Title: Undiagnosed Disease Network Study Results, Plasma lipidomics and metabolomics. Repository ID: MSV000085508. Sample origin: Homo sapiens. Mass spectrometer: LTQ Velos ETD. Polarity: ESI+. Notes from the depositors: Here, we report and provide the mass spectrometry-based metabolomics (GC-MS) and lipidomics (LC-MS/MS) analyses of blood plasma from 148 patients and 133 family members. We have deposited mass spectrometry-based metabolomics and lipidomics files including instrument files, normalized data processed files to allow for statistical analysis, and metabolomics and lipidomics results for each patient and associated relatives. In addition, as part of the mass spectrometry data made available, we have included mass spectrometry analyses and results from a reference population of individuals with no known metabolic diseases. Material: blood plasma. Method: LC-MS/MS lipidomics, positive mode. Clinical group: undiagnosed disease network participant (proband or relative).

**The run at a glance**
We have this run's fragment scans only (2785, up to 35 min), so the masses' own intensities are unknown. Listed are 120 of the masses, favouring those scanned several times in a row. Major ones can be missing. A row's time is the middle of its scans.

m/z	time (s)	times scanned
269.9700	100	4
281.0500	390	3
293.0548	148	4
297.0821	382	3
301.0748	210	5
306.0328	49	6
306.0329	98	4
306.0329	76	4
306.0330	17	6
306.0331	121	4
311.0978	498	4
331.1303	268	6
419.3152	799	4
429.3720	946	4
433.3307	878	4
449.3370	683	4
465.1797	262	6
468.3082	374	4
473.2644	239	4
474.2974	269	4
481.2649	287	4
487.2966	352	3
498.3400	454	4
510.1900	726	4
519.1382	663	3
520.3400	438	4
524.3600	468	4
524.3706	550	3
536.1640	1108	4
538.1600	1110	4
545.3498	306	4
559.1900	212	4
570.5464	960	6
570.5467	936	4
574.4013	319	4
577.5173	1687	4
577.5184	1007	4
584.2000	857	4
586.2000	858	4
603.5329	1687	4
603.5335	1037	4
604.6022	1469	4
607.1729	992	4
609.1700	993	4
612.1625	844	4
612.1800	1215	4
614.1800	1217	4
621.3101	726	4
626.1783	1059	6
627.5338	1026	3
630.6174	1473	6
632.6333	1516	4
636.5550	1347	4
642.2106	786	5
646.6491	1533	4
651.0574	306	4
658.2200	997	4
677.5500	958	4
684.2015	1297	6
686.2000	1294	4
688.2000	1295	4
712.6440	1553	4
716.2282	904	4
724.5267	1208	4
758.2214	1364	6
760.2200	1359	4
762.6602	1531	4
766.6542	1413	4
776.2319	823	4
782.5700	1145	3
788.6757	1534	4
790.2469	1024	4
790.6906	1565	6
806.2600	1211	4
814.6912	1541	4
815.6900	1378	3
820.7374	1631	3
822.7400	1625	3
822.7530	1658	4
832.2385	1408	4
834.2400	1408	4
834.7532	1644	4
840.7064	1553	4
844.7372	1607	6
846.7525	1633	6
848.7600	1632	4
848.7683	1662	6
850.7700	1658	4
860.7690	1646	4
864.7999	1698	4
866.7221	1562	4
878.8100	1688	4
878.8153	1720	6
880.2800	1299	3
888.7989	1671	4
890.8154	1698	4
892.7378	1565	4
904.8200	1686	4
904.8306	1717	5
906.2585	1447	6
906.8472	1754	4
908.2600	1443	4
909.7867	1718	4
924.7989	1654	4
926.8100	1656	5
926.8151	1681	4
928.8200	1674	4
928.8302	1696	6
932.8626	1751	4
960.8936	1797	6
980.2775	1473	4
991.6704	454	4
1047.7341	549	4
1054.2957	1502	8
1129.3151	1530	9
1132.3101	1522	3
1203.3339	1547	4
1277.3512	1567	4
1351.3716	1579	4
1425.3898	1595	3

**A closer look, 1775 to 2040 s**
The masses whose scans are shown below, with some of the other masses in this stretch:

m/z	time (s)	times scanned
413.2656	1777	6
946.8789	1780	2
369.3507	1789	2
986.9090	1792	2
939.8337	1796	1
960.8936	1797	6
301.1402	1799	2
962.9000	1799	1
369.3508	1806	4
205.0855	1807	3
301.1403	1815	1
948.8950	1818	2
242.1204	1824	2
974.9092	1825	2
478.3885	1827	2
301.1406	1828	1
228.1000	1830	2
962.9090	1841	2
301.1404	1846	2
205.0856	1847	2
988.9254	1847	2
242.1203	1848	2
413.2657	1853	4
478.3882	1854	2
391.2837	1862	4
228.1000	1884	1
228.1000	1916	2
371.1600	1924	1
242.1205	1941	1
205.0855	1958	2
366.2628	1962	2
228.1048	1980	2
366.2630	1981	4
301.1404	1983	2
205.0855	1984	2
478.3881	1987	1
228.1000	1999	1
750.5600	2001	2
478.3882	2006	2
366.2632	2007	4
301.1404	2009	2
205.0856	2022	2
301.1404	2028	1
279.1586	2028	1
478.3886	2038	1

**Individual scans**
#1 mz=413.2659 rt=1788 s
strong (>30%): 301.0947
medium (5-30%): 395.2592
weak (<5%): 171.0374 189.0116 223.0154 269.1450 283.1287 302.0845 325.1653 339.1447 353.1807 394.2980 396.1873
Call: Ion formula C24H38NaO4+; adduct and structure open. Another ion of the same compound would help confirm this. Much of the strong signal is not assigned to this ion.

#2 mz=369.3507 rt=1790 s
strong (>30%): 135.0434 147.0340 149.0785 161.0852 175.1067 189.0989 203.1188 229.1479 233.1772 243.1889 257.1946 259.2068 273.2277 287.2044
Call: Ion formula C27H45+; adduct and structure open. This scan alone may not settle the call. Much of the strong signal is not assigned to this ion.

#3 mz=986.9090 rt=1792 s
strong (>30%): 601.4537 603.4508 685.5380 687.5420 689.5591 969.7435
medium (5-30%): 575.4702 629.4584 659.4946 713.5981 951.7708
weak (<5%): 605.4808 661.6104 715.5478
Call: Ion formula probably C63H120NO6+. Much of the strong signal is not assigned to this ion.

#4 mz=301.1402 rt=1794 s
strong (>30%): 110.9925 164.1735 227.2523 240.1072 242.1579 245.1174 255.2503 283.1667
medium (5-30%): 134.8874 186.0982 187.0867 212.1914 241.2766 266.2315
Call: Ion formula probably C16H22NaO4+. This scan alone may not settle the call. Much of the strong signal is not assigned to this ion.

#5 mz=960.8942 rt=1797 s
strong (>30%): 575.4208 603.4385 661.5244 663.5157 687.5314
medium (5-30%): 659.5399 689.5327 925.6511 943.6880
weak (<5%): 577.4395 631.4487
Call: Ion formula probably C61H118NO6+. This scan alone may not settle the call. Much of the strong signal is not assigned to this ion.

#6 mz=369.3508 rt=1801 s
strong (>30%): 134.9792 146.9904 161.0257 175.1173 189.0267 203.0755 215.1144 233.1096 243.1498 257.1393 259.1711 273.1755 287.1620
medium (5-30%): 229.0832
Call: Ion formula C27H45+; adduct and structure open. This scan alone may not settle the call. Much of the strong signal is not assigned to this ion.

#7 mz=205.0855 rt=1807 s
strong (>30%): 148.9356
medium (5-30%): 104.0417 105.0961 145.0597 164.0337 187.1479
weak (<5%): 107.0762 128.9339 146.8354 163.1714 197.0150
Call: Ion formula probably C12H13O3+. This scan alone may not settle the call. Much of the strong signal is not assigned to this ion.

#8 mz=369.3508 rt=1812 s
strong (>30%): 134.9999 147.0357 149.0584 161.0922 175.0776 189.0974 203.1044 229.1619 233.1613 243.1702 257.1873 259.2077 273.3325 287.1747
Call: Ion formula C27H45+; adduct and structure open. This scan alone may not settle the call. Much of the strong signal is not assigned to this ion.

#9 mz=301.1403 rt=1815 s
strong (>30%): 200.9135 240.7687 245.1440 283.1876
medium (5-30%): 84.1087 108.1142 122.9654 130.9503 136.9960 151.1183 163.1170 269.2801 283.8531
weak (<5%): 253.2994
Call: Ion formula probably C16H22NaO4+. This scan alone may not settle the call. Much of the strong signal is not assigned to this ion.

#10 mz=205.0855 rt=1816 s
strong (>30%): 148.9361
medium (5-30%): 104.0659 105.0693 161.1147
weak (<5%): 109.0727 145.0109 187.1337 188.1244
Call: Ion formula probably C12H13O3+. This scan alone may not settle the call. Much of the strong signal is not assigned to this ion.

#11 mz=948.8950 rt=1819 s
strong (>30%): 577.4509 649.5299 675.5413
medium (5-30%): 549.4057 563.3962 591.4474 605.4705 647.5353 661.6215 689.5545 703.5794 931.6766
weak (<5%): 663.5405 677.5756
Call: Ion formula probably C60H118NO6+. Much of the strong signal is not assigned to this ion.

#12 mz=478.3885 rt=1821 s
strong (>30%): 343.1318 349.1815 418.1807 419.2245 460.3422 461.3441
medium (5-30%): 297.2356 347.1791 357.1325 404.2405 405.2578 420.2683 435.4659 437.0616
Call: Ion formula probably C29H52NO4+. This scan alone may not settle the call. Much of the strong signal is not assigned to this ion.

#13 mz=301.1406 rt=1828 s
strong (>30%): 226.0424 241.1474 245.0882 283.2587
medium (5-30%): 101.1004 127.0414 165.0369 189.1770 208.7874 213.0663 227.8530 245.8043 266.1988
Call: Ion formula probably C16H22NaO4+. This scan alone may not settle the call.

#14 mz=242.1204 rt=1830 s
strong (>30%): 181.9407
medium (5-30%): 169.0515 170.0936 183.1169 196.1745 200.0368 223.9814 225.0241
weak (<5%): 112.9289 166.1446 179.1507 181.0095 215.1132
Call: Ion formula probably C12H20NO2S+. This scan alone may not settle the call. Much of the strong signal is not assigned to this ion.

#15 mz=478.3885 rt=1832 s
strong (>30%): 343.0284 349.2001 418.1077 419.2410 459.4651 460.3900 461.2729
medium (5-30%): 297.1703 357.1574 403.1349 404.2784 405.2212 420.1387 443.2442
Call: Ion formula probably C29H52NO4+. This scan alone may not settle the call. Much of the strong signal is not assigned to this ion.

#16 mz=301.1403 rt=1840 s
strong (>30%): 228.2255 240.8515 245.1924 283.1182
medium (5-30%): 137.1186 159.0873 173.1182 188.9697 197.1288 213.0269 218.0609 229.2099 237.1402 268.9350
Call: Ion formula probably C16H22NaO4+. This scan alone may not settle the call.

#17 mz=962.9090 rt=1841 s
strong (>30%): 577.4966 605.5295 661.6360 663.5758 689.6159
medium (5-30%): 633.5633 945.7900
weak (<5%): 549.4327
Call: Ion formula probably C61H120NO6+. This scan alone may not settle the call. Much of the strong signal is not assigned to this ion.

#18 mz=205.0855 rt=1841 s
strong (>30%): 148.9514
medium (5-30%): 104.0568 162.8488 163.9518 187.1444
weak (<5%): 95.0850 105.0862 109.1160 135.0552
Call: Ion formula probably C12H13O3+. This scan alone may not settle the call. Much of the strong signal is not assigned to this ion.

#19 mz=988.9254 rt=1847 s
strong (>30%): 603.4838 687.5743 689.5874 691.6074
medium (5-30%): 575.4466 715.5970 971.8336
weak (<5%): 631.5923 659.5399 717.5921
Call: Ion formula probably C63H122NO6+. Much of the strong signal is not assigned to this ion.

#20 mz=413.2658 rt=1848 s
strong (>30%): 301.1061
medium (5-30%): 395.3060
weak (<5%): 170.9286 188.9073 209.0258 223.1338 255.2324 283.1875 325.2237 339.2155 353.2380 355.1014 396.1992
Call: Ion formula probably C24H38NaO4+. Another ion of the same compound would help confirm this. Much of the strong signal is not assigned to this ion.

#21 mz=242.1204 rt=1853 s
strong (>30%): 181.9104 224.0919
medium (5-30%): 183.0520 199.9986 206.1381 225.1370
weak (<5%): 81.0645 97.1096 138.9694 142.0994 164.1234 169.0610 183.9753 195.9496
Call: Ion formula probably C12H20NO2S+. This scan alone may not settle the call. Much of the strong signal is not assigned to this ion.

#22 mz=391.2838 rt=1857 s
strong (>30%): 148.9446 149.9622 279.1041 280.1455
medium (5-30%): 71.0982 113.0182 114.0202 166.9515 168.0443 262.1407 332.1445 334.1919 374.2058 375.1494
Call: Ion formula probably C24H39O4+. This scan alone may not settle the call. Much of the strong signal is not assigned to this ion.

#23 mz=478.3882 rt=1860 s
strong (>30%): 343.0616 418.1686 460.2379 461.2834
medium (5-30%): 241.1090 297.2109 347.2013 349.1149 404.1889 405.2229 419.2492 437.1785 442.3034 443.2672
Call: Ion formula probably C29H52NO4+. Much of the strong signal is not assigned to this ion.

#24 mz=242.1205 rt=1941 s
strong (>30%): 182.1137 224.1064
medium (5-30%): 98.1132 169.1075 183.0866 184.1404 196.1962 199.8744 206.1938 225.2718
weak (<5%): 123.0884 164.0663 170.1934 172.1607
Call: Ion formula probably C12H20NO2S+. This scan alone may not settle the call.

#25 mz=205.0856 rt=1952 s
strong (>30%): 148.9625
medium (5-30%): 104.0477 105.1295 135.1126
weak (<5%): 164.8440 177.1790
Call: Ion formula probably C12H13O3+. This scan alone may not settle the call. Much of the strong signal is not assigned to this ion.

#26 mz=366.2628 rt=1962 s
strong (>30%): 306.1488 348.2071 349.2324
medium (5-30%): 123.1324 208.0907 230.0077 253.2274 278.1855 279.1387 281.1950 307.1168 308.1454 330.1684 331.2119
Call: Ion formula probably C21H36NO4+. Much of the strong signal is not assigned to this ion.

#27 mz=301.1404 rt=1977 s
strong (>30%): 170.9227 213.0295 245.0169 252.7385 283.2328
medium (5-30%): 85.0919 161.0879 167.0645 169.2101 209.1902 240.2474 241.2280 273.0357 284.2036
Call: Ion formula probably C16H22NaO4+. This scan alone may not settle the call. Much of the strong signal is not assigned to this ion.

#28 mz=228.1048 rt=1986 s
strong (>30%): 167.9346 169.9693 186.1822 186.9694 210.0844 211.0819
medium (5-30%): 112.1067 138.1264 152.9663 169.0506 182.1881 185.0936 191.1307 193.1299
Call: Ion formula probably C11H18NO2S+. This scan alone may not settle the call. Much of the strong signal is not assigned to this ion.

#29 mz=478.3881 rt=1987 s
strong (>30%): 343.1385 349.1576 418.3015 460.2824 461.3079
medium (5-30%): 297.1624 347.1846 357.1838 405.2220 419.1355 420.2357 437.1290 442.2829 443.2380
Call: Ion formula probably C29H52NO4+. Much of the strong signal is not assigned to this ion.

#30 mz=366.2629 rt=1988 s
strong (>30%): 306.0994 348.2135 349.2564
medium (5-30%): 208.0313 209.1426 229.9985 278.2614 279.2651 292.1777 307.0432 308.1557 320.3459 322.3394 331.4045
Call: Ion formula probably C21H36NO4+. Much of the strong signal is not assigned to this ion.

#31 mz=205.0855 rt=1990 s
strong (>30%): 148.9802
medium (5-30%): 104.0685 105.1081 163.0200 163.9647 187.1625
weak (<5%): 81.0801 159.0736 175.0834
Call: Ion formula probably C12H13O3+. This scan alone may not settle the call. Much of the strong signal is not assigned to this ion.

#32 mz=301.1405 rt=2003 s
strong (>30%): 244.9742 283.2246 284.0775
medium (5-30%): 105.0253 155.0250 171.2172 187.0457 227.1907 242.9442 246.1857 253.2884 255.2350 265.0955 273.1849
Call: Ion formula probably C16H22NaO4+. This scan alone may not settle the call. Much of the strong signal is not assigned to this ion.

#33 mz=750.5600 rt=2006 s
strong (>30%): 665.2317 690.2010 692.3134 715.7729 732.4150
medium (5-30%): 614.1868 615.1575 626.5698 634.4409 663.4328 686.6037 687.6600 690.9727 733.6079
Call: Formula: undetermined. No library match.

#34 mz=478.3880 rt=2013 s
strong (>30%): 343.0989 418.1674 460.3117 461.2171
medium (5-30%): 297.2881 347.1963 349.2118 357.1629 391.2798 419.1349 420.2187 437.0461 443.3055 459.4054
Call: Ion formula probably C29H52NO4+. Much of the strong signal is not assigned to this ion.

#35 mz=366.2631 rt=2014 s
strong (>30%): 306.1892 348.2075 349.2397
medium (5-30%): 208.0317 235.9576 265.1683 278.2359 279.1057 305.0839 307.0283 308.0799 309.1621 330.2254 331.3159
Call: Ion formula probably C21H36NO4+. This scan alone may not settle the call. Much of the strong signal is not assigned to this ion.

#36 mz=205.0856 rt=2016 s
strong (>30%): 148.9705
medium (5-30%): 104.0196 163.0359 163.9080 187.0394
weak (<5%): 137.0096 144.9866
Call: Ion formula probably C12H13O3+. This scan alone may not settle the call. Much of the strong signal is not assigned to this ion.

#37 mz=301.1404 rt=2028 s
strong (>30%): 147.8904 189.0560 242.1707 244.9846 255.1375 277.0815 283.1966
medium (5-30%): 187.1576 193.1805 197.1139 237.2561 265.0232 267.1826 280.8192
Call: Ion formula probably C16H22NaO4+. This scan alone may not settle the call.

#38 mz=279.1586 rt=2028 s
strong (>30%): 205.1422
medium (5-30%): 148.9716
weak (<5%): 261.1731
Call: Ion formula C16H23O4+; adduct and structure open. This scan alone may not settle the call.

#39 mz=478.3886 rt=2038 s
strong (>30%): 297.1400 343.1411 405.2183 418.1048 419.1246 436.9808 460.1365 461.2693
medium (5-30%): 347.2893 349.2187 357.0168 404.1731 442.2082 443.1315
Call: Ion formula probably C29H52NO4+. Much of the strong signal is not assigned to this ion.

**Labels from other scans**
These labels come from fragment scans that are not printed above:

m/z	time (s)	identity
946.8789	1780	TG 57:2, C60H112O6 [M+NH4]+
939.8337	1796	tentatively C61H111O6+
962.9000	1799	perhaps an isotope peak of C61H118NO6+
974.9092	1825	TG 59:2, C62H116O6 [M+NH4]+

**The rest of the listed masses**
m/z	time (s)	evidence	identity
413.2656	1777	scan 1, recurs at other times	probably C24H38NaO4+ (the spectrum may be mixed) (perhaps background, or a peak's tail)
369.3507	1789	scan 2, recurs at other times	probably C27H45+ (the spectrum may be mixed) (perhaps background, or a peak's tail)
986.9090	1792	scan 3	tentatively C63H120NO6+ (the spectrum may be mixed)
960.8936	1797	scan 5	tentatively C61H118NO6+ (the spectrum may be mixed)
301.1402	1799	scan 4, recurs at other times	tentatively C16H22NaO4+ (the spectrum may be mixed) (perhaps background, or a peak's tail)
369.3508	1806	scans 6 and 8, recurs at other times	probably C27H45+ (the spectrum may be mixed) (perhaps background, or a peak's tail)
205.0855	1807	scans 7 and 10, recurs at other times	tentatively C12H13O3+ (the spectrum may be mixed) (perhaps background, or a peak's tail)
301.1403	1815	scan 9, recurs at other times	tentatively C16H22NaO4+ (the spectrum may be mixed) (perhaps background, or a peak's tail)
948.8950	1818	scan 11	tentatively C60H118NO6+ (the spectrum may be mixed)
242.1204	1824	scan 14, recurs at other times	tentatively C12H20NO2S+ (the spectrum may be mixed) (perhaps background, or a peak's tail)
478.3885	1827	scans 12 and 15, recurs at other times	tentatively C29H52NO4+ (the spectrum may be mixed) (perhaps background, or a peak's tail)
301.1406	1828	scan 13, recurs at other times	tentatively C16H22NaO4+ (perhaps background, or a peak's tail)
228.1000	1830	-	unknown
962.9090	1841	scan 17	tentatively C61H120NO6+ (the spectrum may be mixed)
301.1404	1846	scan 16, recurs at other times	tentatively C16H22NaO4+ (perhaps background, or a peak's tail)
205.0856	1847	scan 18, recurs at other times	tentatively C12H13O3+ (the spectrum may be mixed) (perhaps background, or a peak's tail)
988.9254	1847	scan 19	tentatively C63H122NO6+ (the spectrum may be mixed)
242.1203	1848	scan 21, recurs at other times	tentatively C12H20NO2S+ (the spectrum may be mixed) (perhaps background, or a peak's tail)
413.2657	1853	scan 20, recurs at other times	tentatively C24H38NaO4+ (the spectrum may be mixed) (perhaps background, or a peak's tail)
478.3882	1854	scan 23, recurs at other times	tentatively C29H52NO4+ (the spectrum may be mixed) (perhaps background, or a peak's tail)
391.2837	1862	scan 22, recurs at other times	tentatively C24H39O4+ (the spectrum may be mixed) (perhaps background, or a peak's tail)
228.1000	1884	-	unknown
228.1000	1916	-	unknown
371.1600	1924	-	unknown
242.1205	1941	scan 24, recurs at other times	tentatively C12H20NO2S+ (perhaps background, or a peak's tail)
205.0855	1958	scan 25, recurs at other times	tentatively C12H13O3+ (the spectrum may be mixed) (perhaps background, or a peak's tail)
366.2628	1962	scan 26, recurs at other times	tentatively C21H36NO4+ (the spectrum may be mixed) (perhaps background, or a peak's tail)
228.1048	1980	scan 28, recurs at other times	tentatively C11H18NO2S+ (the spectrum may be mixed) (perhaps background, or a peak's tail)
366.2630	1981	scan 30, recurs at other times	tentatively C21H36NO4+ (the spectrum may be mixed) (perhaps background, or a peak's tail)
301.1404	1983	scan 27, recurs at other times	tentatively C16H22NaO4+ (the spectrum may be mixed) (perhaps background, or a peak's tail)
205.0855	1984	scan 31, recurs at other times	tentatively C12H13O3+ (the spectrum may be mixed) (perhaps background, or a peak's tail)
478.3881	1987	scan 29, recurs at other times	tentatively C29H52NO4+ (the spectrum may be mixed) (perhaps background, or a peak's tail)
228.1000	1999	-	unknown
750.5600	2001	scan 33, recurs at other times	unknown (perhaps background, or a peak's tail)
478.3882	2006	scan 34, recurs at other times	tentatively C29H52NO4+ (the spectrum may be mixed) (perhaps background, or a peak's tail)
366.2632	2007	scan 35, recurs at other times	tentatively C21H36NO4+ (the spectrum may be mixed) (perhaps background, or a peak's tail)
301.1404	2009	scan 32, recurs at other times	tentatively C16H22NaO4+ (the spectrum may be mixed) (perhaps background, or a peak's tail)
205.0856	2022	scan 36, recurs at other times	tentatively C12H13O3+ (the spectrum may be mixed) (perhaps background, or a peak's tail)
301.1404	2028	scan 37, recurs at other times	tentatively C16H22NaO4+ (perhaps background, or a peak's tail)
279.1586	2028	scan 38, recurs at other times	probably C16H23O4+ (perhaps background, or a peak's tail)
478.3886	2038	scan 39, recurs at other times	tentatively C29H52NO4+ (the spectrum may be mixed) (perhaps background, or a peak's tail)